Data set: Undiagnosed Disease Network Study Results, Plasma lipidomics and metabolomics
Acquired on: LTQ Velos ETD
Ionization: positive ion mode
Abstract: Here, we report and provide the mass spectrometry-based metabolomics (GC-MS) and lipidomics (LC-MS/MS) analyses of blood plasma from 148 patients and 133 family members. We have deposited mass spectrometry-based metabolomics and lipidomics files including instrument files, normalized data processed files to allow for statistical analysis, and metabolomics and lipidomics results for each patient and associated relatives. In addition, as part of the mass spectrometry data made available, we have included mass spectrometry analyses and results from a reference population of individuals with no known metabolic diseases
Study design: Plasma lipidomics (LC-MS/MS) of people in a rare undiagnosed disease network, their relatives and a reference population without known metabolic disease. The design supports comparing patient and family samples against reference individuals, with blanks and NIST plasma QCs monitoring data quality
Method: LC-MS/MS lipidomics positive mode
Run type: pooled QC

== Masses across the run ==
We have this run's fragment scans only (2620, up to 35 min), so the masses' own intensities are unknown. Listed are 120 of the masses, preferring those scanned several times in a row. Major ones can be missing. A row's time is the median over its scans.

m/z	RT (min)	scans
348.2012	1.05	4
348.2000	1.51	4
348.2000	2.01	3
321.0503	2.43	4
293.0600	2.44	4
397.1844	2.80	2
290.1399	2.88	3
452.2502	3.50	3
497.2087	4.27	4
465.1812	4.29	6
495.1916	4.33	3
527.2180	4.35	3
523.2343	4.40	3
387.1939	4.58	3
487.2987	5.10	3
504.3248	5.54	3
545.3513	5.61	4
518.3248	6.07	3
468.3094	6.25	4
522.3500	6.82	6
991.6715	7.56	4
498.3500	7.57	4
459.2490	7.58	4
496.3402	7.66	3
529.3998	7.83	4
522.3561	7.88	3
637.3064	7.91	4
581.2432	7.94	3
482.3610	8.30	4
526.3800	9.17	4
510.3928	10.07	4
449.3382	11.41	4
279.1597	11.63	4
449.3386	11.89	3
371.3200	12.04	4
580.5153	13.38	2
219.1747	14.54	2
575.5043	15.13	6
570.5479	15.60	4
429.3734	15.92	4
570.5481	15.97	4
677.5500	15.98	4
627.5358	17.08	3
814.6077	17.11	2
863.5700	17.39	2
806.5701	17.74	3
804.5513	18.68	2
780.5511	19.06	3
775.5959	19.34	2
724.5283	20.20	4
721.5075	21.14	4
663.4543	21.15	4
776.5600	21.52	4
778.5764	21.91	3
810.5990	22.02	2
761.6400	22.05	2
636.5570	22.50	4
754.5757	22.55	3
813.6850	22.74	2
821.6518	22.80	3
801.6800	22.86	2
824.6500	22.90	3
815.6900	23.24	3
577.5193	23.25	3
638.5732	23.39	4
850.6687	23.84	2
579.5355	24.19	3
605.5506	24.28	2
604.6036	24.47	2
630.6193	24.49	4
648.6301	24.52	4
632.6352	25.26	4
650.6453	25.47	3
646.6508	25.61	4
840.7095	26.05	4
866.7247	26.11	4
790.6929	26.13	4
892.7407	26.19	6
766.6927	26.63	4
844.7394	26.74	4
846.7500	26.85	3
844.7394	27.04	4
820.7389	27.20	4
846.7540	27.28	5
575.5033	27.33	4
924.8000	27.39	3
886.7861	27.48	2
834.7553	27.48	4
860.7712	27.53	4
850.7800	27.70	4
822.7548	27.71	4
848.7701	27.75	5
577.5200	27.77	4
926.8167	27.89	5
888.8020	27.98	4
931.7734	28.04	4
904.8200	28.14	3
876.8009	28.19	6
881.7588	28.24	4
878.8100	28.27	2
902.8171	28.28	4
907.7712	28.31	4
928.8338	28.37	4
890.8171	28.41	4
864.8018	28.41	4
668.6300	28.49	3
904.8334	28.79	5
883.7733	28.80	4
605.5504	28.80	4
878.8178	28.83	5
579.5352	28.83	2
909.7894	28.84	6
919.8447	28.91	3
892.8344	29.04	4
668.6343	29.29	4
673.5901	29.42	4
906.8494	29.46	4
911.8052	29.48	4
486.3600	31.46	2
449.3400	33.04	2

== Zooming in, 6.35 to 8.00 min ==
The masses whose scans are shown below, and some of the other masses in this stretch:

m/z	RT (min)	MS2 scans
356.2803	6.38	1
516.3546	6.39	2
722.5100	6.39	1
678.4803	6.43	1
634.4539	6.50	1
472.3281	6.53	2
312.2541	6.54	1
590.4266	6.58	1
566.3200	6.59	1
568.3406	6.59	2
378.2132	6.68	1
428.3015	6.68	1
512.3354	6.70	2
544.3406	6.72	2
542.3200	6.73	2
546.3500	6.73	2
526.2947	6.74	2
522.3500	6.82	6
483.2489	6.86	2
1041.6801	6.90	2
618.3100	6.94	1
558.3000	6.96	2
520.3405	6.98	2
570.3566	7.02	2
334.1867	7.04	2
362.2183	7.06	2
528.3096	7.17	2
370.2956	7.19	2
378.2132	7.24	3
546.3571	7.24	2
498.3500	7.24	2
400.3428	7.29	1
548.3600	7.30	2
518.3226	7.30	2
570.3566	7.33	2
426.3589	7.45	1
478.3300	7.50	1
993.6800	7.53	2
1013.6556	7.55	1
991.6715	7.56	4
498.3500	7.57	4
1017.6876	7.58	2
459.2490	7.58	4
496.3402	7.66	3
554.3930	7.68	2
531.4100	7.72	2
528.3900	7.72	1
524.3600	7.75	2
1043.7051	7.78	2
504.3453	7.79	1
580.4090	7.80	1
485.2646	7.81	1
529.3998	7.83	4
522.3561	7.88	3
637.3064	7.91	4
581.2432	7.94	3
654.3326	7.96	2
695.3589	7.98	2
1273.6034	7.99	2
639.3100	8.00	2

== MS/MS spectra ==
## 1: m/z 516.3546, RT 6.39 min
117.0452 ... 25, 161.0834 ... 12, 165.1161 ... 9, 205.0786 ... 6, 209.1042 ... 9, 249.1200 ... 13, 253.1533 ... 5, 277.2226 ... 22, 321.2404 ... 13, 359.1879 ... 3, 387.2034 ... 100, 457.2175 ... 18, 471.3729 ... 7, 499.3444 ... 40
Ion formula C27H50NO8+; adduct and structure open. This scan alone may not settle the call.

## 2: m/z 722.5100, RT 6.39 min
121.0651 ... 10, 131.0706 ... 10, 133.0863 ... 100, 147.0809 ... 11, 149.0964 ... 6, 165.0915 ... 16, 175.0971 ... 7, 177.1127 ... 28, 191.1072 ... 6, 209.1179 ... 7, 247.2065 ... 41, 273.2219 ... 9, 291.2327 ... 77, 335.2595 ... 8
[M+NH4]+ of C37H68O12; a weak lead is CCCCCCCCCc1ccc(OCCOCCOCCOCCOCCOCCOCCOCCOCCOCCOCCO)cc1 or something close to it. Class: Phenol ethers.
Fragment ions:
  121.0651 C8H9O+
  131.0706 C6H11O3+
  133.0863 C6H13O3+
  147.0809 C10H11O+
  149.0964 C10H13O+
  165.0915 C10H13O2+
  175.0971 C8H15O4+
  177.1127 C8H17O4+
  191.1072 C12H15O2+
  209.1179 C12H17O3+
  247.2065 C17H27O+
  273.2219 C19H29O+
  291.2327 C19H31O2+
  335.2595 C21H35O3+
Possible structures for C37H68O12 [M+NH4]+ (probability):
  CCCCCCCCCc1ccc(OCCOCCOCCOCCOCCOCCOCCOCCOCCOCCOCCO)cc1 (39%)
  CCCCCCC(C)(C)c1ccc(OCCOCCOCCOCCOCCOCCOCCOCCOCCOCCOCCO)cc1 (5%)
  CCC(C)CCC(CC)c1ccc(OCCOCCOCCOCCOCCOCCOCCOCCOCCOCCOCCO)cc1 (5%)
  CCCCCC(C)(CC)c1ccc(OCCOCCOCCOCCOCCOCCOCCOCCOCCOCCOCCO)cc1 (4%)
  none of these (47%)

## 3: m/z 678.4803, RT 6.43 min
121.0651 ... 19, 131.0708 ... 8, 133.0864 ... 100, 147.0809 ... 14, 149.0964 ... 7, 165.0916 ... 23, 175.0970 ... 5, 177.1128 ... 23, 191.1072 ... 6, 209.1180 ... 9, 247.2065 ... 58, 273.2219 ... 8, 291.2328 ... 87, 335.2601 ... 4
[M+NH4]+ of C35H64O11; a weak lead is CCCCCCCCCc1ccc(OCCOCCOCCOCCOCCOCCOCCOCCOCCOCCO)cc1 or something close to it.
Fragment ions:
  121.0651 C8H9O+
  131.0708 C6H11O3+
  133.0864 C6H13O3+
  147.0809 C10H11O+
  149.0964 C10H13O+
  165.0916 C10H13O2+
  175.0970 C8H15O4+
  177.1128 C8H17O4+
  191.1072 C12H15O2+
  209.1180 C12H17O3+
  247.2065 C17H27O+
  273.2219 C19H29O+
  291.2328 C19H31O2+
  335.2601 C21H35O3+
Possible structures for C35H64O11 [M+NH4]+ (probability):
  CCCCCCCCCc1ccc(OCCOCCOCCOCCOCCOCCOCCOCCOCCOCCO)cc1 (34%)
  CC(C)CC(C)CC(C)c1ccc(OCCOCCOCCOCCOCCOCCOCCOCCOCCOCCO)cc1 (6%)
  CCC(C)CCC(CC)c1ccc(OCCOCCOCCOCCOCCOCCOCCOCCOCCOCCO)cc1 (6%)
  CCCCCCC(C)(C)c1ccc(OCCOCCOCCOCCOCCOCCOCCOCCOCCOCCO)cc1 (4%)
  CC(C)CCCCCCc1ccc(OCCOCCOCCOCCOCCOCCOCCOCCOCCOCCO)cc1 (3%)
  none of these (47%)

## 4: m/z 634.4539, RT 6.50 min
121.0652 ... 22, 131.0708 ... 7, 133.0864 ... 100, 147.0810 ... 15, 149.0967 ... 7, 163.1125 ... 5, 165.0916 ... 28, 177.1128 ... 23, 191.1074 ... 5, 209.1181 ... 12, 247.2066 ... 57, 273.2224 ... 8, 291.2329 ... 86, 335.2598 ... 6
Tentatively Nonoxynol-9, CCCCCCCCCc1ccc(OCCOCCOCCOCCOCCOCCOCCOCCOCCO)cc1 (C33H60O10, [M+NH4]+). Class: Phenol ethers.
Fragment ions:
  121.0652 C8H9O+
  131.0708 C6H11O3+
  133.0864 C6H13O3+
  147.0810 C10H11O+
  149.0967 C10H13O+
  163.1125 C11H15O+
  165.0916 C10H13O2+
  177.1128 C8H17O4+
  191.1074 C12H15O2+
  209.1181 C12H17O3+
  247.2066 C17H27O+
  273.2224 C19H29O+
  291.2329 C19H31O2+
  335.2598 C21H35O3+
Possible structures for C33H60O10 [M+NH4]+ (probability):
  Nonoxynol-9, CCCCCCCCCc1ccc(OCCOCCOCCOCCOCCOCCOCCOCCOCCO)cc1 (52%)
  CCC(C)CCC(CC)c1ccc(OCCOCCOCCOCCOCCOCCOCCOCCOCCO)cc1 (7%)
  CCC(C)CC(C)(CC)c1ccc(OCCOCCOCCOCCOCCOCCOCCOCCOCCO)cc1 (6%)
  CCCCCCC(C)(C)c1ccc(OCCOCCOCCOCCOCCOCCOCCOCCOCCO)cc1 (5%)
  none of these (30%)

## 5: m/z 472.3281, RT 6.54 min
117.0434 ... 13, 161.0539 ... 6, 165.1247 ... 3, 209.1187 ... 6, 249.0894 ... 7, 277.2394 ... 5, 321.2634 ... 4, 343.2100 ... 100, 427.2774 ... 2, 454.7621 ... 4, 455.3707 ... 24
Ion formula C25H46NO7+; adduct and structure open. This scan alone may not settle the call.

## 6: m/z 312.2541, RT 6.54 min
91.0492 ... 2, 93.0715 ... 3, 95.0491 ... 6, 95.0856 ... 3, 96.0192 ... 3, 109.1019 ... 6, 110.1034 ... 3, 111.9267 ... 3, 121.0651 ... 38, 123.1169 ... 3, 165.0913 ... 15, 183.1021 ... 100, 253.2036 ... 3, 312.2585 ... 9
[M+NH4]+ of C18H30O3, probably NP-40, CC(C)(C)CC(C)(C)c1ccc(OCCOCCO)cc1.
Fragment ions:
  95.0491 C6H7O+
  109.1019 C8H13+
  121.0651 C8H9O+
  165.0913 C10H13O2+
  183.1021 C10H15O3+ from *c1ccc(OCCOCCO)cc1
Possible structures for C18H30O3 [M+NH4]+ (probability):
  NP-40, CC(C)(C)CC(C)(C)c1ccc(OCCOCCO)cc1 (75%)
  none of these (25%)

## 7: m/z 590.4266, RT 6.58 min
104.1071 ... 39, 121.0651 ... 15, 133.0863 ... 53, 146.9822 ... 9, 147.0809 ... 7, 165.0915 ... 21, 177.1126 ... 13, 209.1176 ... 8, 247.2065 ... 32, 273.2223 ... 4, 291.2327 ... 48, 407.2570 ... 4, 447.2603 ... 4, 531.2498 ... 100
Ion formula C31H60NO9+; adduct and structure open.
Fragment ions:
  121.0651 C8H9O+
  147.0809 C10H11O+
  165.0915 C10H13O2+
  209.1176 C12H17O3+
  247.2065 C17H27O+
  291.2327 C19H31O2+

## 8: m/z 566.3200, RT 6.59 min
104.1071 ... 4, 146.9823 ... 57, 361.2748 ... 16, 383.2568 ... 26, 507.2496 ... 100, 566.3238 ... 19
Probably LPC 20:4, C28H50NO7P, as [M+Na]+.
Fragment ions:
  104.1071 C5H14NO+
  146.9823 C2H5NaO4P+
  361.2748 C23H37O3+
  507.2496 C25H41NaO7P+ loss of C3H9N
  566.3238 precursor

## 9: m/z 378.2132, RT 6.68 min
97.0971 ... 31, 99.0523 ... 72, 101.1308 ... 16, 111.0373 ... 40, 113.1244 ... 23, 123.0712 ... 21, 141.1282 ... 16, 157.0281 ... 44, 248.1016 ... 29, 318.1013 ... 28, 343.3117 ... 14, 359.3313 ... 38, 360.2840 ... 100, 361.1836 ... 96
By mass alone: 141.1282 C9H17O+.

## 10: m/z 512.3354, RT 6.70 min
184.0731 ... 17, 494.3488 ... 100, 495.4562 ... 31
Best ion formula, uncertain: C24H51NO8P+. Some main peaks are unassigned, so the spectrum may be mixed.

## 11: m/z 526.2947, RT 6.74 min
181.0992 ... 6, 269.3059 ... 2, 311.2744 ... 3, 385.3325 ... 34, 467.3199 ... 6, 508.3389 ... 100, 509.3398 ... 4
Ion formula C27H45NO7P+; adduct and structure open. This scan alone may not settle the call.

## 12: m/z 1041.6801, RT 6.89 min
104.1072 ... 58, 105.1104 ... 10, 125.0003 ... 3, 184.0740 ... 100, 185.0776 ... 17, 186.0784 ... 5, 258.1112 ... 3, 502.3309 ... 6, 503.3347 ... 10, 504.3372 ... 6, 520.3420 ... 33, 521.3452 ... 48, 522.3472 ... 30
Best ion formula, uncertain: C52H101N2O14P2+. The selected precursor is its M+2 isotope peak.

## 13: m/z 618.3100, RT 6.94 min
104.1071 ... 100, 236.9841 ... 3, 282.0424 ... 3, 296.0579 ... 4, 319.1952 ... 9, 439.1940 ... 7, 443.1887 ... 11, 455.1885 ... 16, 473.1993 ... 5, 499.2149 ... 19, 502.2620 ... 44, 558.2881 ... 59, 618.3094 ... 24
Formula candidates: C33H48NO8S+, score 0.09. Mass differences fit C2H4O2 to 558.2881. By mass alone: 104.1071 C5H14NO+.

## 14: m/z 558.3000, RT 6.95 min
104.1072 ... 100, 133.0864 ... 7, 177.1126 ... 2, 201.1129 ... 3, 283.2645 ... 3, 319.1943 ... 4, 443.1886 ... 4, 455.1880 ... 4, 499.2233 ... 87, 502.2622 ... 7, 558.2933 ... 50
By mass alone: 133.0864 C6H13O3+, 104.1072 C5H14NO+.

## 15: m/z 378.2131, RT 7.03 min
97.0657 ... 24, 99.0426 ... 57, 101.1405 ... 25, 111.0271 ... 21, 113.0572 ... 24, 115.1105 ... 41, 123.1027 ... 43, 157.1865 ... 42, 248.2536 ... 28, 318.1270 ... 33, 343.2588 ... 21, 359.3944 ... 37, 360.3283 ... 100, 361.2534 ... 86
Best ion formula, uncertain: C17H32NO8+. This scan alone may not settle the call. Some main peaks are unassigned, so the spectrum may be mixed.

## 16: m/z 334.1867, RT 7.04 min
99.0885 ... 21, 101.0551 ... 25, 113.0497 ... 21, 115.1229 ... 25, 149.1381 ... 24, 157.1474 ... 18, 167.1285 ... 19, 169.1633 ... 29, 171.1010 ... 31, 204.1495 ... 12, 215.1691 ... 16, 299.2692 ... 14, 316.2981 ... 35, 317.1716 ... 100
Ion formula C15H28NO7+; adduct and structure open. This scan alone may not settle the call.

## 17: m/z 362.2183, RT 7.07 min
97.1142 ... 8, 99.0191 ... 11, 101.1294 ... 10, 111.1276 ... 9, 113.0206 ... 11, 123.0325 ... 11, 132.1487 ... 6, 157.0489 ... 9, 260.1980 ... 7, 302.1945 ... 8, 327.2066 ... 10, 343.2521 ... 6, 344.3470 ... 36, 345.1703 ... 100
Ion formula C17H32NO7+; adduct and structure open. This scan alone may not settle the call. Some main peaks are unassigned, so the spectrum may be mixed.

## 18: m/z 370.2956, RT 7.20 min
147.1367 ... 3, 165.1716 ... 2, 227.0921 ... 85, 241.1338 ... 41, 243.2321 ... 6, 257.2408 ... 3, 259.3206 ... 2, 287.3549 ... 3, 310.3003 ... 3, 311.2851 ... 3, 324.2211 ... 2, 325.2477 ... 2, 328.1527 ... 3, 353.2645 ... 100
Best ion formula, uncertain: C21H40NO4+. This scan alone may not settle the call. Some main peaks are unassigned, so the spectrum may be mixed.

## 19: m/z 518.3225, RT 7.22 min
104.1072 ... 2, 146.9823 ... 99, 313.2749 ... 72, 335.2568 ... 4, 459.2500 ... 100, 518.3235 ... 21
A weak lead: LPC 16:0, C24H50NO7P, [M+Na]+.
Fragment ions:
  146.9823 C2H5NaO4P+
  313.2749 C19H37O3+
  459.2500 C21H41NaO7P+ loss of C3H9N
  518.3235 precursor

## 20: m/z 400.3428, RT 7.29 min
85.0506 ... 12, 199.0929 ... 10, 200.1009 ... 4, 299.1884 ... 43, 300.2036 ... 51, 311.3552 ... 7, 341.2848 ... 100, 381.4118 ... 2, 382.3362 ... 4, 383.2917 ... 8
Best ion formula, uncertain: C23H46NO4+. Some main peaks are unassigned, so the spectrum may be mixed.

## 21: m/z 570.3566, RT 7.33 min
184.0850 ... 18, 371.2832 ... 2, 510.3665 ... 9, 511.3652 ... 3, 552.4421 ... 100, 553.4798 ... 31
Ion formula C30H53NO7P+; adduct and structure open. This scan alone may not settle the call. Some main peaks are unassigned, so the spectrum may be mixed.

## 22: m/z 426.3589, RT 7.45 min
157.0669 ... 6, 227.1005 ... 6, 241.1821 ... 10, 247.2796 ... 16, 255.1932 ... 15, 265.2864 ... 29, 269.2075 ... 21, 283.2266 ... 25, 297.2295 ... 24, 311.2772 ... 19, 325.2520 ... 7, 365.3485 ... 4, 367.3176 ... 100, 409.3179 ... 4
Ion formula C25H48NO4+; adduct and structure open. This scan alone may not settle the call.

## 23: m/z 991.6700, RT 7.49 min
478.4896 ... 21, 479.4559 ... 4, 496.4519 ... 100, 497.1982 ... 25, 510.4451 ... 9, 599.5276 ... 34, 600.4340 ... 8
Ion formula C48H101N2O14P2+; adduct and structure open. This scan alone may not settle the call.
Fragment ions:
  496.4519 C34H58NO+
  600.4340 C29H62NO11+

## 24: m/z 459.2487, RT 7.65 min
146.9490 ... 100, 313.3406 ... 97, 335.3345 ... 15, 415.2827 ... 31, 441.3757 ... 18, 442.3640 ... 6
Best ion formula, uncertain: C21H41NaO7P+. This scan alone may not settle the call.

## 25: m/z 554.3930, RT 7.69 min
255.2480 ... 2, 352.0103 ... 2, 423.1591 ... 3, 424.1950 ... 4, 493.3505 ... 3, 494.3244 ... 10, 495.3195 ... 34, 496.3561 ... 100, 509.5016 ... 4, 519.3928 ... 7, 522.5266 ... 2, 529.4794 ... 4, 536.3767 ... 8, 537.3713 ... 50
Best ion formula, uncertain: C26H57N3O7P+. This scan alone may not settle the call.

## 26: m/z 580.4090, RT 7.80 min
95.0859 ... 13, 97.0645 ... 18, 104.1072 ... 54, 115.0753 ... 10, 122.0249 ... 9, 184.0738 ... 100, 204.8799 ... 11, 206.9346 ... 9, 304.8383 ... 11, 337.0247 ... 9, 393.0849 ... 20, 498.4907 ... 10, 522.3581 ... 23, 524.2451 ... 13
Best ion formula, uncertain: C28H59N3O7P+. This scan alone may not settle the call.
Fragment ions:
  95.0859 C7H11+
  97.0645 C6H9O+
  104.1072 C5H14NO+
  115.0753 C6H11O2+
  122.0249 C6H4NO2+
  184.0738 C5H15NO4P+
  522.3581 C26H53NO7P+ loss of C2H6N2

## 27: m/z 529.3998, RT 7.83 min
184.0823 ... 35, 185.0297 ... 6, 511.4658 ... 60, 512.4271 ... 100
Best ion formula, uncertain: C32H53N2O4+. This scan alone may not settle the call. Some main peaks are unassigned, so the spectrum may be mixed.

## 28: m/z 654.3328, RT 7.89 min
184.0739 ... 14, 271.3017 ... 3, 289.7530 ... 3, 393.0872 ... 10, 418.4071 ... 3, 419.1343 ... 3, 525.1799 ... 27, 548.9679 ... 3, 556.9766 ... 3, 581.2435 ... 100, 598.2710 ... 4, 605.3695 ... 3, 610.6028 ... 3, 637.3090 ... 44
Best ion formula, uncertain: C33H54NO8P2+.
Fragment ions:
  184.0739 C5H15NO4P+
  393.0872 C15H23O8P2+
  525.1799 C25H35O8P2+
  581.2435 C29H43O8P2+ loss of C4H11N
  637.3090 C33H51O8P2+ loss of NH3
Possible structures for C33H50O8P2 [M+NH4]+ (probability):
  CC(C)(C)c1ccc(OP2(=O)OCC3(CO2)COP(=O)(Oc2ccc(C(C)(C)C)cc2C(C)(C)C)OC3)c(C(C)(C)C)c1 (33%)
  none of these (67%)

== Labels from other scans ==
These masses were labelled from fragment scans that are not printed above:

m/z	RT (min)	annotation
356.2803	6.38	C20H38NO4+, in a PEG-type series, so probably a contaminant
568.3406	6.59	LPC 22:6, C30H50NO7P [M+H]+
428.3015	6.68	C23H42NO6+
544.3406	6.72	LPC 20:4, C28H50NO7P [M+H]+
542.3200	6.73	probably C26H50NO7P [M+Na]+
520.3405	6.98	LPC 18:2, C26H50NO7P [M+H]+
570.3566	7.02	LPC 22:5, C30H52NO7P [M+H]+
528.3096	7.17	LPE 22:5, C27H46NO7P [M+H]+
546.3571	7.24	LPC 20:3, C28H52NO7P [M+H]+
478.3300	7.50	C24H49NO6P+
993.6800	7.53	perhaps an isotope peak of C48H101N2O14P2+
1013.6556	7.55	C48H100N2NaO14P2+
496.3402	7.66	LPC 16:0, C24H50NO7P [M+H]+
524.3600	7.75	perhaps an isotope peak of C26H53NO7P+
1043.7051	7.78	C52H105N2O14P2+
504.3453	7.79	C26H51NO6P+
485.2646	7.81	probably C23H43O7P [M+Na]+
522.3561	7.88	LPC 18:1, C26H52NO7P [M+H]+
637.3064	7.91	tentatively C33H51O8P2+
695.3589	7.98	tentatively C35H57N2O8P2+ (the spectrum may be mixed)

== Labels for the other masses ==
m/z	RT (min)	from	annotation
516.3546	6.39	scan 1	probably C27H50NO8+
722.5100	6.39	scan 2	tentatively CCCCCCCCCc1ccc(OCCOCCOCCOCCOCCOCCOCCOCCOCCOCCOCCO)cc1 or an isomer, C37H68O12 [M+NH4]+, usually a lab contaminant
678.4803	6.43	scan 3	tentatively CCCCCCCCCc1ccc(OCCOCCOCCOCCOCCOCCOCCOCCOCCOCCO)cc1 or an isomer, C35H64O11 [M+NH4]+, usually a lab contaminant
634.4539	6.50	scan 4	tentatively Nonoxynol-9, C33H60O10 [M+NH4]+, usually a lab contaminant
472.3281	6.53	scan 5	probably C25H46NO7+
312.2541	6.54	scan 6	likely NP-40, C18H30O3 [M+NH4]+, usually a lab contaminant
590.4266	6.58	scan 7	C31H60NO9+
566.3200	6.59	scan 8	likely LPC 20:4, C28H50NO7P [M+Na]+
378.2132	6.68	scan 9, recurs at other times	not assigned (perhaps background, or a peak's tail)
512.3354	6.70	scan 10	tentatively C24H51NO8P+ (the spectrum may be mixed)
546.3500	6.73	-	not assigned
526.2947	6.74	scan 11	probably C27H45NO7P+
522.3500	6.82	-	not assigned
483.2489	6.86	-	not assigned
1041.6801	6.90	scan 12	perhaps an isotope peak of C52H101N2O14P2+
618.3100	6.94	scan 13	not assigned
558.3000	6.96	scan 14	not assigned
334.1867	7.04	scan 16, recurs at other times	probably C15H28NO7+ (perhaps background, or a peak's tail)
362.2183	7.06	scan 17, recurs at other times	probably C17H32NO7+ (the spectrum may be mixed) (perhaps background, or a peak's tail)
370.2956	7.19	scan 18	tentatively C21H40NO4+ (the spectrum may be mixed)
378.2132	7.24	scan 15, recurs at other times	tentatively C17H32NO8+ (the spectrum may be mixed) (perhaps background, or a peak's tail)
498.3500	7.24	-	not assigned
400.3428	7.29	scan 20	tentatively C23H46NO4+ (the spectrum may be mixed)
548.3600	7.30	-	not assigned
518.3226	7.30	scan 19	tentatively LPC 16:0, C24H50NO7P [M+Na]+
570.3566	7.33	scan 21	probably C30H53NO7P+ (the spectrum may be mixed)
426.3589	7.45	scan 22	probably C25H48NO4+
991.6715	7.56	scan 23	probably C48H101N2O14P2+
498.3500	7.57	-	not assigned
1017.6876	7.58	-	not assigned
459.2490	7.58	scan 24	tentatively C21H41NaO7P+
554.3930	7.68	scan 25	tentatively C26H57N3O7P+
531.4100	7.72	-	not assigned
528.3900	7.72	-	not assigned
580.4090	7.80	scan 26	tentatively C28H59N3O7P+
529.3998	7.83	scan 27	tentatively C32H53N2O4+ (the spectrum may be mixed)
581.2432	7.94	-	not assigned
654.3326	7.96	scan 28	tentatively C33H54NO8P2+
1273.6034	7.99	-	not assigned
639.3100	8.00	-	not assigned